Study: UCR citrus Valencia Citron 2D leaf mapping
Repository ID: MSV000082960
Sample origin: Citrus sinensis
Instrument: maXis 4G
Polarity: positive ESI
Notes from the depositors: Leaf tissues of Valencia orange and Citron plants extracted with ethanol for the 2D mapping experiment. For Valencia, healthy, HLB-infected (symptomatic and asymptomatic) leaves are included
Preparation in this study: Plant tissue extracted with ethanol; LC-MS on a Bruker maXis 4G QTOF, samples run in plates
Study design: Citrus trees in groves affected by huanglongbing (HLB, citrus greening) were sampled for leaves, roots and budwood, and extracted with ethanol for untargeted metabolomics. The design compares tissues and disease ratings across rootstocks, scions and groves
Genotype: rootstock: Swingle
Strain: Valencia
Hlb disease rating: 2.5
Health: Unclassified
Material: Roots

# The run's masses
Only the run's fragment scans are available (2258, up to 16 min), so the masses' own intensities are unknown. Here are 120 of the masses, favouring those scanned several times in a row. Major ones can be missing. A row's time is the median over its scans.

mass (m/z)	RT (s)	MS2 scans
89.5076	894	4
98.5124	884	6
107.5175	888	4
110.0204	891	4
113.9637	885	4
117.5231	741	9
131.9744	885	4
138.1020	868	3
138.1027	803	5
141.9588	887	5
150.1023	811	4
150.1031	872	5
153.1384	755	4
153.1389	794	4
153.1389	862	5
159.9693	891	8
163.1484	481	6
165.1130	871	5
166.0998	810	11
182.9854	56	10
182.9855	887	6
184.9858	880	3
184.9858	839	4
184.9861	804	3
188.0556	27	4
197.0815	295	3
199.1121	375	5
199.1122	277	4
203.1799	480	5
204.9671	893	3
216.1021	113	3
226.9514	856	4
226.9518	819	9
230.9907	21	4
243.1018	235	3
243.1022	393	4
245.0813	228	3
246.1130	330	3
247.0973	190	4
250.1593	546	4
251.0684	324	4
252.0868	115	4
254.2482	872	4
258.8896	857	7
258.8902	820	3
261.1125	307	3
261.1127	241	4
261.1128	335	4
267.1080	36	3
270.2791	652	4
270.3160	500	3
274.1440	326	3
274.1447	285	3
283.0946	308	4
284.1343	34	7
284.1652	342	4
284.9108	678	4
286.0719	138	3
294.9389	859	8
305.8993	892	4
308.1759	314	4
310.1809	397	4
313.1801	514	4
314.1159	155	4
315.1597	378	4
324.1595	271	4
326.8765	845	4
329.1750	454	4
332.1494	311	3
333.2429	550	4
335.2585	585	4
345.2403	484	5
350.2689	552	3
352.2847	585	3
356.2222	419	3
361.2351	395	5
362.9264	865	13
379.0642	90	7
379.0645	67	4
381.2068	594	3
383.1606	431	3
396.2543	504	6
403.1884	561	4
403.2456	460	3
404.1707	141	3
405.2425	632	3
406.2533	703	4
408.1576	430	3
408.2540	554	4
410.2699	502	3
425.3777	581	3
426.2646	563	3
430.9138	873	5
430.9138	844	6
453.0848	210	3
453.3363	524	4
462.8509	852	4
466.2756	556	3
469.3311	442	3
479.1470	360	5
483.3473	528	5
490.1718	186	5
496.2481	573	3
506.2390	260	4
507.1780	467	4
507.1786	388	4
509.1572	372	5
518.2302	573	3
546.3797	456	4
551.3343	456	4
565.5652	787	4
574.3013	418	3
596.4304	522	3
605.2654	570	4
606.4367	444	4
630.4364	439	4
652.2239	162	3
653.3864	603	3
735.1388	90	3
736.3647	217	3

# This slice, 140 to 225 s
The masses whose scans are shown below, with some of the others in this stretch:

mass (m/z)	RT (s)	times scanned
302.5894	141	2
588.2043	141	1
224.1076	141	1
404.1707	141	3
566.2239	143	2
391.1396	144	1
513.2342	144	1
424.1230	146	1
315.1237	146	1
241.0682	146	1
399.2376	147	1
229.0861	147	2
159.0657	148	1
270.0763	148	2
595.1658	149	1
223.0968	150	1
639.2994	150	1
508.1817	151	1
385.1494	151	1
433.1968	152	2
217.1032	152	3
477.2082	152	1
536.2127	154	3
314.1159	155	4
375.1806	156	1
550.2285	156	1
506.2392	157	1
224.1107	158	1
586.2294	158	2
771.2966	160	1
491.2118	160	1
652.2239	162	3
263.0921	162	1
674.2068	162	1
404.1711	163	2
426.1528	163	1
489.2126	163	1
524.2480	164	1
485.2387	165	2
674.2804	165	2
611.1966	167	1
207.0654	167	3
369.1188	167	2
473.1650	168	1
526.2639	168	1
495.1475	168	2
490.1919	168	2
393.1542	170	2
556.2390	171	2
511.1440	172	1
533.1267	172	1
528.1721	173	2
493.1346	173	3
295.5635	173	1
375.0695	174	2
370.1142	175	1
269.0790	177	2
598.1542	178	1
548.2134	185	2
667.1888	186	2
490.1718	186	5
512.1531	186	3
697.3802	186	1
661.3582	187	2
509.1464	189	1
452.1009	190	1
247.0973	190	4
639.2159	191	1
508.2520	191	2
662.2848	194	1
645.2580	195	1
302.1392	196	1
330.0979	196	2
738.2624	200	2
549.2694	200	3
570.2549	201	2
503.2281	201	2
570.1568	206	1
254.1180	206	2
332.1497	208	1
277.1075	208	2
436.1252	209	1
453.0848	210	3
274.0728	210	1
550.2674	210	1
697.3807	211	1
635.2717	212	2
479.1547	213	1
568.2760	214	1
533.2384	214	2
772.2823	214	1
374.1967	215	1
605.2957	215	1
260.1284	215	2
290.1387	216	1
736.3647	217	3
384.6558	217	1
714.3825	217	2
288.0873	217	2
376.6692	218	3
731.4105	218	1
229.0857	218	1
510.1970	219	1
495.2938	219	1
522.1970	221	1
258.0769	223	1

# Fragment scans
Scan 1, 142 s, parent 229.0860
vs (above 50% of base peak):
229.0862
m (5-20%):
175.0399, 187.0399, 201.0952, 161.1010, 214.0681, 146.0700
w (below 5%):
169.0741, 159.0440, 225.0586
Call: The ion is C14H13O3+.

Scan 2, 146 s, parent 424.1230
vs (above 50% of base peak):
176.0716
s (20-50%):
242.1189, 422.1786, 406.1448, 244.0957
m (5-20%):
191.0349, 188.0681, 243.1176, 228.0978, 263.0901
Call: Ion formula probably C19H22NO10+. This scan alone may not settle the call. (p = 0.57).
Peaks: 176.0716: C10H10NO2+; 191.0349: C10H7O4+; 242.1189: C15H16NO2+

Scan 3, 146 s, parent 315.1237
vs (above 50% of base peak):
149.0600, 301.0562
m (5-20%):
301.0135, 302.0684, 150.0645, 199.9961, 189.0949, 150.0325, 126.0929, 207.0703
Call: Likely formula C18H18O5 ([M+H]+, ion C18H19O5+). Some main peaks are unassigned, so the spectrum may be mixed.

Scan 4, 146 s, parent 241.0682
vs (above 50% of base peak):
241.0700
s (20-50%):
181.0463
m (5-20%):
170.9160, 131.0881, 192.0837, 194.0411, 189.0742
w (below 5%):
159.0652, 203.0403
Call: Ion formula probably C9H14NaO6+.

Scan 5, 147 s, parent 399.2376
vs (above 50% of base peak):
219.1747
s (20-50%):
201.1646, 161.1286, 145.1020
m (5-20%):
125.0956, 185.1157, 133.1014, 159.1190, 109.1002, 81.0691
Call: Likely formula C21H34O7 ([M+H]+, ion C21H35O7+). This scan alone may not settle the call. (p = 0.72).
Peaks: 81.0691: C6H9+; 125.0956: C8H13O+; 133.1014: C10H13+; 145.1020: C11H13+; 201.1646: C15H21+; 219.1747: C15H23O+

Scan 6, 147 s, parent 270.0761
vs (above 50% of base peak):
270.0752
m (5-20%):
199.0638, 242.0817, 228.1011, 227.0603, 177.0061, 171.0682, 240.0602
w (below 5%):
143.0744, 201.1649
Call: Ion formula probably C15H12NO4+.

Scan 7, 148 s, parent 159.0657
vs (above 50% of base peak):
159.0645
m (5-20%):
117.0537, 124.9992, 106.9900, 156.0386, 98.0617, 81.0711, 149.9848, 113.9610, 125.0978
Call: Ion formula probably C7H11O4+. This scan alone may not settle the call.

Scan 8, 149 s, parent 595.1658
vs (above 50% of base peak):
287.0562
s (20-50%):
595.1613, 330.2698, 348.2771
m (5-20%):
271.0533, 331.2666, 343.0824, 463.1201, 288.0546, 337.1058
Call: Ion formula probably C27H31O15+. This scan alone may not settle the call.

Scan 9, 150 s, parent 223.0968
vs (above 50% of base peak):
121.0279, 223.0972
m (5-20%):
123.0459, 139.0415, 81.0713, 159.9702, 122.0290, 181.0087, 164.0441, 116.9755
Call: Likely formula C12H14O4 ([M+H]+, ion C12H15O4+). (p = 0.72).
Peaks: 121.0279: C7H5O2+; 223.0972: C12H15O4+ precursor
Candidates for C12H14O4 [M+H]+, with the chance of each: oxolan-2-ylmethyl 2-hydroxybenzoate, O=C(OCC1CCCO1)c1ccccc1O 5%; Blattellaquinone, CC(C)CC(=O)OCC1=CC(=O)C=CC1=O 4%; 4-(4-ethoxyphenyl)-4-oxobutanoic acid, CCOc1ccc(C(=O)CCC(=O)O)cc1 3%; none of these 88%

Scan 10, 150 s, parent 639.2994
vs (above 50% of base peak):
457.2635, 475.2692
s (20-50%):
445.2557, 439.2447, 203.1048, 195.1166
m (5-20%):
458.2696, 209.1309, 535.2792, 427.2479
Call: Ion formula probably C30H48NaO13+. (p = 0.57).
Peaks: 195.1166: C15H15+; 203.1048: C11H16NaO2+; 427.2479: C24H36NaO5+; 439.2447: C25H36NaO5+; 445.2557: C24H38NaO6+; 457.2635: C20H41O11+

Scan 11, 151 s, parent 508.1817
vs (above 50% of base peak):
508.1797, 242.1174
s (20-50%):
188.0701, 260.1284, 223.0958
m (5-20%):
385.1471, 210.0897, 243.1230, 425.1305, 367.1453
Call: Likely formula C24H29NO11 ([M+H]+, ion C24H30NO11+). This scan alone may not settle the call. (p = 0.83).
Peaks: 188.0701: C11H10NO2+; 210.0897: C11H14O4+•; 242.1174: C15H16NO2+; 260.1284: C15H18NO3+; 508.1797: C24H30NO11+ precursor

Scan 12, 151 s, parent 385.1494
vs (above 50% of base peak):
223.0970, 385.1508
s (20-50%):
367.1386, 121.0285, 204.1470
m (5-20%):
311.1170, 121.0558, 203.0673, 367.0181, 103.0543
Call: Ion formula probably C18H25O9+. (p = 0.87).
Peaks: 103.0543: C8H7+; 121.0285: C7H5O2+; 223.0970: C12H15O4+; 367.1386: C18H23O8+; 385.1508: C18H25O9+ precursor

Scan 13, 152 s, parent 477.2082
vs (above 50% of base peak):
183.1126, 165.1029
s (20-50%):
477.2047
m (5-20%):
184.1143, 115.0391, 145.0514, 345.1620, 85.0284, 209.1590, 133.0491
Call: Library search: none. No formula scored well. Small ions: 165.1029 C9H13N2O+, 145.0514 C7H5N4+, 115.0391 C5H7O3+, 85.0284 C4H5O2+.

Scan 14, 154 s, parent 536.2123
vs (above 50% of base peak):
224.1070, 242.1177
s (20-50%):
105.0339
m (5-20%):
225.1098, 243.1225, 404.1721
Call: Ion formula probably C26H34NO11+. (p = 0.68).
Peaks: 105.0339: C7H5O+; 224.1070: C15H14NO+; 242.1177: C15H16NO2+; 404.1721: C21H26NO7+

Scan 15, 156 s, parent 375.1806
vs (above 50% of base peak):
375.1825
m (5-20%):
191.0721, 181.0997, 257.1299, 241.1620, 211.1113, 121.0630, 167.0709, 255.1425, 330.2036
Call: Ion formula probably C21H27O6+. This scan alone may not settle the call.

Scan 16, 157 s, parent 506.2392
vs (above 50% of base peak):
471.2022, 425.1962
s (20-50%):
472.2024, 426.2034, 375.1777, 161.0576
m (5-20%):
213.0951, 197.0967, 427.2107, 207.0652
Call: Likely formula C26H32O9 ([M+NH4]+, ion C26H36NO9+). (p = 0.84).
Peaks: 197.0967: C14H13O+; 207.0652: C11H11O4+; 425.1962: C25H29O6+; 426.2034: C25H30O6+•; 427.2107: C25H31O6+; 471.2022: C26H31O8+
Candidates for C26H32O9 [M+NH4]+, with the chance of each: Ichangin, CC(C)(O)C1CC(=O)C2(C)C(CCC3(C)C(c4ccoc4)OC(=O)C4OC432)C12COC(=O)CC2O 20%; 22-deoxy-10-oxominiolutelide B, COC(=O)C12C(=O)C(C)OC3OC(=O)C(C)(CC4C(C)C5=CC(=O)OC(C)(C)C5=CC(O)C41C)C32 7%; Chrysogenolide C, COC(=O)C12C(=O)C(C)OC3OC(=O)C(C)(CC4C(C)(O)C5=CC(=O)OC(C)(C)C5=CCC41C)C32 4%; none of these 69%

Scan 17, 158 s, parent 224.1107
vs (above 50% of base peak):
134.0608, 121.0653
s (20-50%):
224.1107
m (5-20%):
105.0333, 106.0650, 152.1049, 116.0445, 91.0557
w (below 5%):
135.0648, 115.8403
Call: Likely formula C12H17NOS ([M+H]+, ion C12H18NOS+). This scan alone may not settle the call. (p = 0.78).
Peaks: 105.0333: C7H5O+; 106.0650: C7H8N+; 121.0653: C8H9O+; 134.0608: C8H8NO+; 224.1107: C12H18NOS+ precursor

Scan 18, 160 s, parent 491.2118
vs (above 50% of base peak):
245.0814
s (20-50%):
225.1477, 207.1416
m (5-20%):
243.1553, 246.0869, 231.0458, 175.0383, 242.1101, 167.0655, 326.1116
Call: Ion formula probably C22H35O12+. This scan alone may not settle the call.

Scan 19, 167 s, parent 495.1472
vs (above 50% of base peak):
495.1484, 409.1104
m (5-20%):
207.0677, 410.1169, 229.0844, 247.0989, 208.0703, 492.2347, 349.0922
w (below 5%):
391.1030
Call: [M+Na]+ of C21H28O12; a weak lead is COc1cc(C=CC(=O)OCC2OC(OC(C)(C)C(=O)O)C(O)C(O)C2O)cc(OC)c1O or something close to it. This scan alone may not settle the call. (p = 0.60).
Peaks: 229.0844: C12H14NaO3+; 349.0922: C17H17O8+; 391.1030: C19H19O9+; 409.1104: C17H22NaO10+; 495.1484: C21H28NaO12+ precursor

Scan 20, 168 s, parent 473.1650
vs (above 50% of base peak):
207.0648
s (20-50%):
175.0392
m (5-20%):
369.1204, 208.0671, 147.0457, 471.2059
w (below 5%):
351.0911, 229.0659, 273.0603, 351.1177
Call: Comes out with scan 19, and together they fit one molecule, C21H28O12, as [M+Na]+ there and [M+H]+ here. That would make the ion C21H29O12+.
Peaks: 175.0392: C10H7O3+; 207.0648: C11H11O4+; 229.0659: C17H9O+; 273.0603: C11H13O8+
Candidates for C21H28O12 [M+H]+, with the chance of each: COc1cc(C=CC(=O)OCC2OC(OC(C)(C)C(=O)O)C(O)C(O)C2O)cc(OC)c1O 52%; none of these 48%

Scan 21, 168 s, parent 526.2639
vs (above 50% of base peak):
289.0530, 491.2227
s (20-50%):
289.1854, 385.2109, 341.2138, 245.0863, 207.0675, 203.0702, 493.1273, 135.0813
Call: Ion formula probably C26H40NO10+. This ion alone may not settle the call.

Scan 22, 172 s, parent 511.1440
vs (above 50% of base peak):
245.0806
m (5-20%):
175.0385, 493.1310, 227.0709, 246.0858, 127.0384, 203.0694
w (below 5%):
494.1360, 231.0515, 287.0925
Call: Likely formula C23H26O13 ([M+H]+, ion C23H27O13+). (p = 0.96). Likely class: Coumarins and derivatives.
Peaks: 127.0384: C6H7O3+; 175.0385: C10H7O3+; 227.0709: C14H11O3+; 245.0806: C14H13O4+
Candidates for C23H26O13 [M+H]+, with the chance of each: CC1(C)Oc2ccc3ccc(=O)oc3c2C(O)C1OC1OC(COC(=O)CC(=O)O)C(O)C(O)C1O (in silico) 14%; none of these 86%

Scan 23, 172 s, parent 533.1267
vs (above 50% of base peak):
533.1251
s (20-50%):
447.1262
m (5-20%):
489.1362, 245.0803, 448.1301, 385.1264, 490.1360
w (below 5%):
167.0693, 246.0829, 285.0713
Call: Elutes with scan 22, and together they fit one molecule, C23H26O13, as [M+H]+ there and [M+Na]+ here. The ion is then C23H26NaO13+.
Peaks: 245.0803: C14H13O4+; 385.1264: C19H22NaO7+; 447.1262: C20H24NaO10+; 489.1362: C22H26NaO11+; 533.1251: C23H26NaO13+ precursor

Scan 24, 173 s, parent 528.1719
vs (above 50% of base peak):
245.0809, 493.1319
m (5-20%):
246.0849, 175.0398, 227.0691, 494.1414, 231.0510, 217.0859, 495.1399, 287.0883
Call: Appears at about the same time as scan 22, and the two masses fit one molecule, C23H26O13, as [M+H]+ there and [M+NH4]+ here. So this ion is probably C23H30NO13+.
Peaks: 175.0398: C10H7O3+; 217.0859: C13H13O3+; 231.0510: C9H11O7+; 245.0809: C14H13O4+; 494.1414: C23H26O12+•
Candidates for C23H26O13 [M+NH4]+, with the chance of each: CC1(C)Oc2ccc3ccc(=O)oc3c2C(O)C1OC1OC(COC(=O)CC(=O)O)C(O)C(O)C1O (in silico) 16%; none of these 84%

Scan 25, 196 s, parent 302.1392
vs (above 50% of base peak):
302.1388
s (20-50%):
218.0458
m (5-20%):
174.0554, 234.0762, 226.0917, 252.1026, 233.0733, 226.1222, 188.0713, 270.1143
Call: Likely formula C17H19NO4 ([M+H]+, ion C17H20NO4+). (p = 0.94).
Peaks: 174.0554: C10H8NO2+; 188.0713: C11H10NO2+; 218.0458: C11H8NO4+; 226.1222: C15H16NO+; 234.0762: C12H12NO4+; 252.1026: C16H14NO2+; 302.1388: C17H20NO4+ precursor

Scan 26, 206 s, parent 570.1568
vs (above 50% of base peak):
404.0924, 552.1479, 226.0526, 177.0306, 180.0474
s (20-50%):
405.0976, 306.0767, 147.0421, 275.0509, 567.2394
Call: C22H23F3N7O8+ fits the precursor's mass; [M+H]+ of C22H22F3N7O8. Structure not assigned.
Peaks: 552.1479: C22H21F3N7O7+

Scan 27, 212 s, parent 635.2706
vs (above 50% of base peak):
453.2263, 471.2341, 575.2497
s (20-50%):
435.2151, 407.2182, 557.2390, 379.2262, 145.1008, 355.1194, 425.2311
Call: Ion formula probably C32H43O13+.

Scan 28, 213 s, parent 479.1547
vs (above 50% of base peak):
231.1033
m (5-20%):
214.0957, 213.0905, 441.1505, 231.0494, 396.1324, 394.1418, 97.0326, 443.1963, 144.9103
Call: Ion formula probably C23H27O11+. This scan alone may not settle the call.

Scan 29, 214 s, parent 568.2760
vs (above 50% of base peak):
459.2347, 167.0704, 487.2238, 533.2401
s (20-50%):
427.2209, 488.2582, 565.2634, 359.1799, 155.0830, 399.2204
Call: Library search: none. No formula scored well. Mass differences fit H2O + NH3 to 533.2401.

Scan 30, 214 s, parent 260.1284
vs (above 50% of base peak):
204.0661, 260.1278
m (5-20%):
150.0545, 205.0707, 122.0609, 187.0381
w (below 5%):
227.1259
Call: Ion formula probably C15H18NO3+. This ion alone may not settle the call. (p = 0.78).
Peaks: 150.0545: C8H8NO2+; 204.0661: C11H10NO3+; 260.1278: C15H18NO3+ precursor

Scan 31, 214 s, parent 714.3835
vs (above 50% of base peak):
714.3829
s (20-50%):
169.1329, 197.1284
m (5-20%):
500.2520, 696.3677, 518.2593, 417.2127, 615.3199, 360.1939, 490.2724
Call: Likely formula C35H51N7O9 ([M+H]+, ion C35H52N7O9+). (p = 0.96). Likely class: Carboxylic acids and derivatives.
Peaks: 197.1284: C10H17N2O2+; 500.2520: C25H34N5O6+; 518.2593: C20H36N7O9+; 615.3199: C33H41N7O5+•; 714.3829: C35H52N7O9+ precursor
Candidates for C35H51N7O9 [M+H]+, with the chance of each: CC(C)C1NC(=O)C2CCCN2C(=O)C(C(C)C)NC(=O)C2CCCN2C(=O)C(C(C)O)NC(=O)CNC(=O)C(Cc2ccc(O)cc2)NC1=O (in silico) 21%; none of these 79%

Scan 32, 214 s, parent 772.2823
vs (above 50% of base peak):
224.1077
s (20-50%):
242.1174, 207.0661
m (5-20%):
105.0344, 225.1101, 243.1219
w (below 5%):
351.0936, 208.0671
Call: Ion formula probably C38H46NO16+. (p = 0.61).
Peaks: 105.0344: C7H5O+; 207.0661: C11H11O4+; 224.1077: C15H14NO+; 242.1174: C15H16NO2+

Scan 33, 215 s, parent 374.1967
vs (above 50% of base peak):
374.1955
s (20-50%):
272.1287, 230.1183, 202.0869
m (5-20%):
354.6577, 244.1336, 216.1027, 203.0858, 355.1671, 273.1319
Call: Likely formula C21H27NO5 ([M+H]+, ion C21H28NO5+). (p = 0.82).
Peaks: 202.0869: C12H12NO2+; 203.0858: C16H11+; 216.1027: C13H14NO2+; 230.1183: C14H16NO2+; 244.1336: C15H18NO2+; 272.1287: C16H18NO3+; 374.1955: C21H28NO5+ precursor

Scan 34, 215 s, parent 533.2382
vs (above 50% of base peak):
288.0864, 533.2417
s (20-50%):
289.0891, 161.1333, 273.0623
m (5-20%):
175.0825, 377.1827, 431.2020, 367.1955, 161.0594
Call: Ion formula probably C28H37O10+. This scan alone may not settle the call.

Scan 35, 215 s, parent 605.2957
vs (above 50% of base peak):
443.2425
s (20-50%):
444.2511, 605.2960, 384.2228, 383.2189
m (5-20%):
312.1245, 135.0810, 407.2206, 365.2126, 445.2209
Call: Ion formula probably C30H46NaO11+. This scan alone may not settle the call. (p = 0.71).
Peaks: 135.0810: C9H11O+; 383.2189: C22H32NaO4+; 407.2206: C24H32NaO4+; 444.2511: C26H36O6+•; 445.2209: C23H34NaO7+; 605.2960: C30H46NaO11+ precursor

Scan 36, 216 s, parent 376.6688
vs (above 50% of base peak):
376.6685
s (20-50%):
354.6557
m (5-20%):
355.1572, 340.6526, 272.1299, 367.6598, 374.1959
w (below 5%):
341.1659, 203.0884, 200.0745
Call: Likely inorganic or metal-containing ion. This scan alone may not settle the call. (p = 0.78)

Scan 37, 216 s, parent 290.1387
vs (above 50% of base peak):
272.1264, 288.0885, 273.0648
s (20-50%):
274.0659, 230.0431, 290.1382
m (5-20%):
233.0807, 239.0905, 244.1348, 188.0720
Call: Ion formula probably C16H20NO4+. This scan alone may not settle the call. Some main peaks are unassigned, so the spectrum may be mixed.

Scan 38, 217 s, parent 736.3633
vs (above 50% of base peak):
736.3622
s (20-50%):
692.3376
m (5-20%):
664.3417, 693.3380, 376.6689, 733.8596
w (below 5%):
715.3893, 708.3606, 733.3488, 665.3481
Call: Comes out with scan 31, and together they fit one molecule, C35H51N7O9, as [M+H]+ there and [M+Na]+ here. So this ion is probably C35H51N7NaO9+.
Peaks: 664.3417: C32H47N7NaO7+; 692.3376: C33H47N7NaO8+; 736.3622: C35H51N7NaO9+ precursor

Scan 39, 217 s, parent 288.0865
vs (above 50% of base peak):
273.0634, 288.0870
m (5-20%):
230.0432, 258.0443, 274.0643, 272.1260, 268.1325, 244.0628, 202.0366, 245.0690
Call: Likely formula C15H13NO5 ([M+H]+, ion C15H14NO5+). This scan alone may not settle the call. (p = 0.76).
Peaks: 273.0634: C14H11NO5+•; 288.0870: C15H14NO5+ precursor
Candidates for C15H13NO5 [M+H]+, with the chance of each: Citrusinine II, COc1c(O)cc(O)c2c(=O)c3cccc(O)c3n(C)c12 16%; Grandisine III, COc1c(O)ccc2c(=O)c3c(O)cc(O)cc3n(C)c12 4%; none of these 80%

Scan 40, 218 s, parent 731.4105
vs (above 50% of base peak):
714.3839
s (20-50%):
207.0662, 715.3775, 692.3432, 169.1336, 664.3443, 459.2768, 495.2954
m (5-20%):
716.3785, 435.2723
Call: Appears at about the same time as scan 31, and the two masses fit one molecule, C35H51N7O9, as [M+H]+ there and [M+NH4]+ here. The ion is then C35H55N8O9+.
Peaks: 169.1336: C9H17N2O+; 664.3443: C34H46N7O7+; 714.3839: C35H52N7O9+; 715.3775: C34H51N8O9+

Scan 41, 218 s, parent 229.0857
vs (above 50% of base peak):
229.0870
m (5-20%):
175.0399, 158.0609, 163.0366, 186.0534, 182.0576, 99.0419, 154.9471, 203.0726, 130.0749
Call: The ion is C14H13O3+. This scan alone may not settle the call.

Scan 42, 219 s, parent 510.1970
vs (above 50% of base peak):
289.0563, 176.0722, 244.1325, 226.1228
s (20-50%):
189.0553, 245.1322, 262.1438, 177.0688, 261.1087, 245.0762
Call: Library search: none. No formula scored well.

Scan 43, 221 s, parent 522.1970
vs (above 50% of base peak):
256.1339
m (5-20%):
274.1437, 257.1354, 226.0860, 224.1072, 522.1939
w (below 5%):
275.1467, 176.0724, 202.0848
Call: Ion formula probably C25H32NO11+. (p = 0.79).
Peaks: 224.1072: C15H14NO+; 226.0860: C14H12NO2+; 256.1339: C16H18NO2+; 274.1437: C16H20NO3+; 522.1939: C25H32NO11+ precursor

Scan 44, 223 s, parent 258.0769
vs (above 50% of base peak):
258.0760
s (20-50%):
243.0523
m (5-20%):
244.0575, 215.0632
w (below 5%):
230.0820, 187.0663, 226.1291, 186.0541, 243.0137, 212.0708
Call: Ion formula probably C14H12NO4+. This scan alone may not settle the call. (p = 0.80).
Peaks: 212.0708: C13H10NO2+; 230.0820: C13H12NO3+; 243.0523: C13H9NO4+•; 258.0760: C14H12NO4+ precursor

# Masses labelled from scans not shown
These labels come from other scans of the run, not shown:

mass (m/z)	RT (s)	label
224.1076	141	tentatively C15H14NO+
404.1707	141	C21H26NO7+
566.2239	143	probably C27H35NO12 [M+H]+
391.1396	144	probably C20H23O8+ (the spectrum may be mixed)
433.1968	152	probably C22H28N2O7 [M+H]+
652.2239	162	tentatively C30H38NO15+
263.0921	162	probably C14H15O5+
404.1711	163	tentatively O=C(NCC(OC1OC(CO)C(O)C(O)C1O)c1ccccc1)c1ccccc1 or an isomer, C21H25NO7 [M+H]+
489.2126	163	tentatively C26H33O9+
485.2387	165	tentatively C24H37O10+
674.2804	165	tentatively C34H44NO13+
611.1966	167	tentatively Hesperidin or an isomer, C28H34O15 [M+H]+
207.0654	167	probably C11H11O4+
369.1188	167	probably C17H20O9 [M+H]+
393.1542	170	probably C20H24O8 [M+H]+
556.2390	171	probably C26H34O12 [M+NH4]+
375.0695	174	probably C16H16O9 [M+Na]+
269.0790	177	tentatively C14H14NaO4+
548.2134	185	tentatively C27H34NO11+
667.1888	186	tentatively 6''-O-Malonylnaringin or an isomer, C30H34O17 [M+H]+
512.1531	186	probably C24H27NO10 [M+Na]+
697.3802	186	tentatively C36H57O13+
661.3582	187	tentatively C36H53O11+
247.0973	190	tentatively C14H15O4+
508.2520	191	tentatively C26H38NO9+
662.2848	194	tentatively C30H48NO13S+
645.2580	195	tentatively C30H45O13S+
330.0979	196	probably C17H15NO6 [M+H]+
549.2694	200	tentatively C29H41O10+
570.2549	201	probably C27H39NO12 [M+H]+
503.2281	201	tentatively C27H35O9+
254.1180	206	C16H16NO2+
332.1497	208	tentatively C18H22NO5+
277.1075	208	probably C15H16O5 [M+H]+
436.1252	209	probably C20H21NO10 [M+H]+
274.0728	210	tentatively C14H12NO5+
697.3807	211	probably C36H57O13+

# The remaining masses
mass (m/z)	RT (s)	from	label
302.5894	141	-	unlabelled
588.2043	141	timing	probably [M+Na]+ of the molecule that gives 566.2239 (C27H35NO12)
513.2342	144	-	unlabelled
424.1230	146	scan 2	tentatively C19H22NO10+
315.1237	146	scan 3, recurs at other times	probably C18H18O5 [M+H]+ (the spectrum may be mixed) (perhaps background, or a peak's tail)
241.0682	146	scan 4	tentatively C9H14NaO6+
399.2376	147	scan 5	probably C21H34O7 [M+H]+
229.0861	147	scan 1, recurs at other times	probably C14H13O3+ (perhaps background, or a peak's tail)
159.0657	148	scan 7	tentatively C7H11O4+
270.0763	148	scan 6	tentatively C15H12NO4+
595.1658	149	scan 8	tentatively C27H31O15+
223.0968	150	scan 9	probably C12H14O4 [M+H]+
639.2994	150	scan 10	tentatively C30H48NaO13+
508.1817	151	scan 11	probably C24H29NO11 [M+H]+
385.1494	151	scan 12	tentatively C18H25O9+
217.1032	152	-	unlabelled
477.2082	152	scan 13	unlabelled
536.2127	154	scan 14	tentatively C26H34NO11+
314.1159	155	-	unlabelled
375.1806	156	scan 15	tentatively C21H27O6+
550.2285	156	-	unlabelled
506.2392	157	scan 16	probably C26H32O9 [M+NH4]+
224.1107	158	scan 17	probably C12H17NOS [M+H]+
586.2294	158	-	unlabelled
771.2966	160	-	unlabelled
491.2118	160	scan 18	tentatively C22H35O12+
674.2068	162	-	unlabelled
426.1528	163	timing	probably [M+Na]+ of the molecule that gives 404.1711 (C21H25NO7)
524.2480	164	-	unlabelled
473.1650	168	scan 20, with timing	probably [M+H]+ of the molecule that gives 495.1475 (C21H28O12)
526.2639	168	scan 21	tentatively C26H40NO10+
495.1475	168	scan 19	tentatively COc1cc(C=CC(=O)OCC2OC(OC(C)(C)C(=O)O)C(O)C(O)C2O)cc(OC)c1O or an isomer, C21H28O12 [M+Na]+
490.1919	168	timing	probably [M+NH4]+ of the molecule that gives 495.1475 (C21H28O12)
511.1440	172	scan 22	probably C23H26O13 [M+H]+
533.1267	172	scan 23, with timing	probably [M+Na]+ of the molecule that gives 511.1440 (C23H26O13)
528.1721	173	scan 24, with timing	probably [M+NH4]+ of the molecule that gives 511.1440 (C23H26O13)
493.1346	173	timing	probably [M+H-H2O]+ of the molecule that gives 511.1440 (C23H26O13)
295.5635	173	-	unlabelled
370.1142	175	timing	probably [M+NH4]+ of the molecule that gives 375.0695 (C16H16O9)
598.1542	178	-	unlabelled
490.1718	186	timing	probably [M+H]+ of the molecule that gives 512.1531 (C24H27NO10)
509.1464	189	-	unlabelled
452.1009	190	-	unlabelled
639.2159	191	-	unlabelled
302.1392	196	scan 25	probably C17H19NO4 [M+H]+
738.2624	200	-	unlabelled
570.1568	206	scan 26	probably C22H22F3N7O8 [M+H]+
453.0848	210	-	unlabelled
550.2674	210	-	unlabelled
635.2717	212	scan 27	tentatively C32H43O13+
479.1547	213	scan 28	tentatively C23H27O11+
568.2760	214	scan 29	unlabelled
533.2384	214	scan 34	tentatively C28H37O10+
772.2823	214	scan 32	tentatively C38H46NO16+
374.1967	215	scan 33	probably C21H27NO5 [M+H]+
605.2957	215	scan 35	tentatively C30H46NaO11+
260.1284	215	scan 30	tentatively C15H18NO3+
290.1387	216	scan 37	tentatively C16H20NO4+ (the spectrum may be mixed)
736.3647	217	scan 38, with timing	probably [M+Na]+ of the molecule that gives 714.3825 (C35H51N7O9)
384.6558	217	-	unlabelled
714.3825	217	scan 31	probably C35H51N7O9 [M+H]+
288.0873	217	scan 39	probably C15H13NO5 [M+H]+
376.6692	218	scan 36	probably an inorganic or metal-containing ion
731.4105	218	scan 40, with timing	probably [M+NH4]+ of the molecule that gives 714.3825 (C35H51N7O9)
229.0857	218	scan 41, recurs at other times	probably C14H13O3+ (perhaps background, or a peak's tail)
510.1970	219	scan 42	unlabelled
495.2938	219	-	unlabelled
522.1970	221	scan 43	tentatively C25H32NO11+
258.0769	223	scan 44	tentatively C14H12NO4+

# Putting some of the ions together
- At 143 s, 2 masses probably come from one molecule, C27H35NO12: 566.2239 [M+H]+ and 588.2043 [M+Na]+.
- At 163 s, 2 masses probably come from one molecule, tentatively O=C(NCC(OC1OC(CO)C(O)C(O)C1O)c1ccccc1)c1ccccc1 or an isomer (C21H25NO7): 404.1711 [M+H]+ and 426.1528 [M+Na]+.
- At 168 s, 3 masses probably come from one molecule, tentatively COc1cc(C=CC(=O)OCC2OC(OC(C)(C)C(=O)O)C(O)C(O)C2O)cc(OC)c1O or an isomer (C21H28O12): 495.1475 [M+Na]+, 473.1650 [M+H]+ and 490.1919 [M+NH4]+.
- At 172 s, 4 masses probably come from one molecule, C23H26O13: 511.1440 [M+H]+, 533.1267 [M+Na]+, 528.1721 [M+NH4]+ and 493.1346 [M+H-H2O]+.
- At 174 s, 2 masses probably come from one molecule, C16H16O9: 375.0695 [M+Na]+ and 370.1142 [M+NH4]+.
- At 186 s, 2 masses probably come from one molecule, C24H27NO10: 512.1531 [M+Na]+ and 490.1718 [M+H]+.
- At 217 s, 3 masses probably come from one molecule, C35H51N7O9: 714.3825 [M+H]+, 736.3647 [M+Na]+ and 731.4105 [M+NH4]+.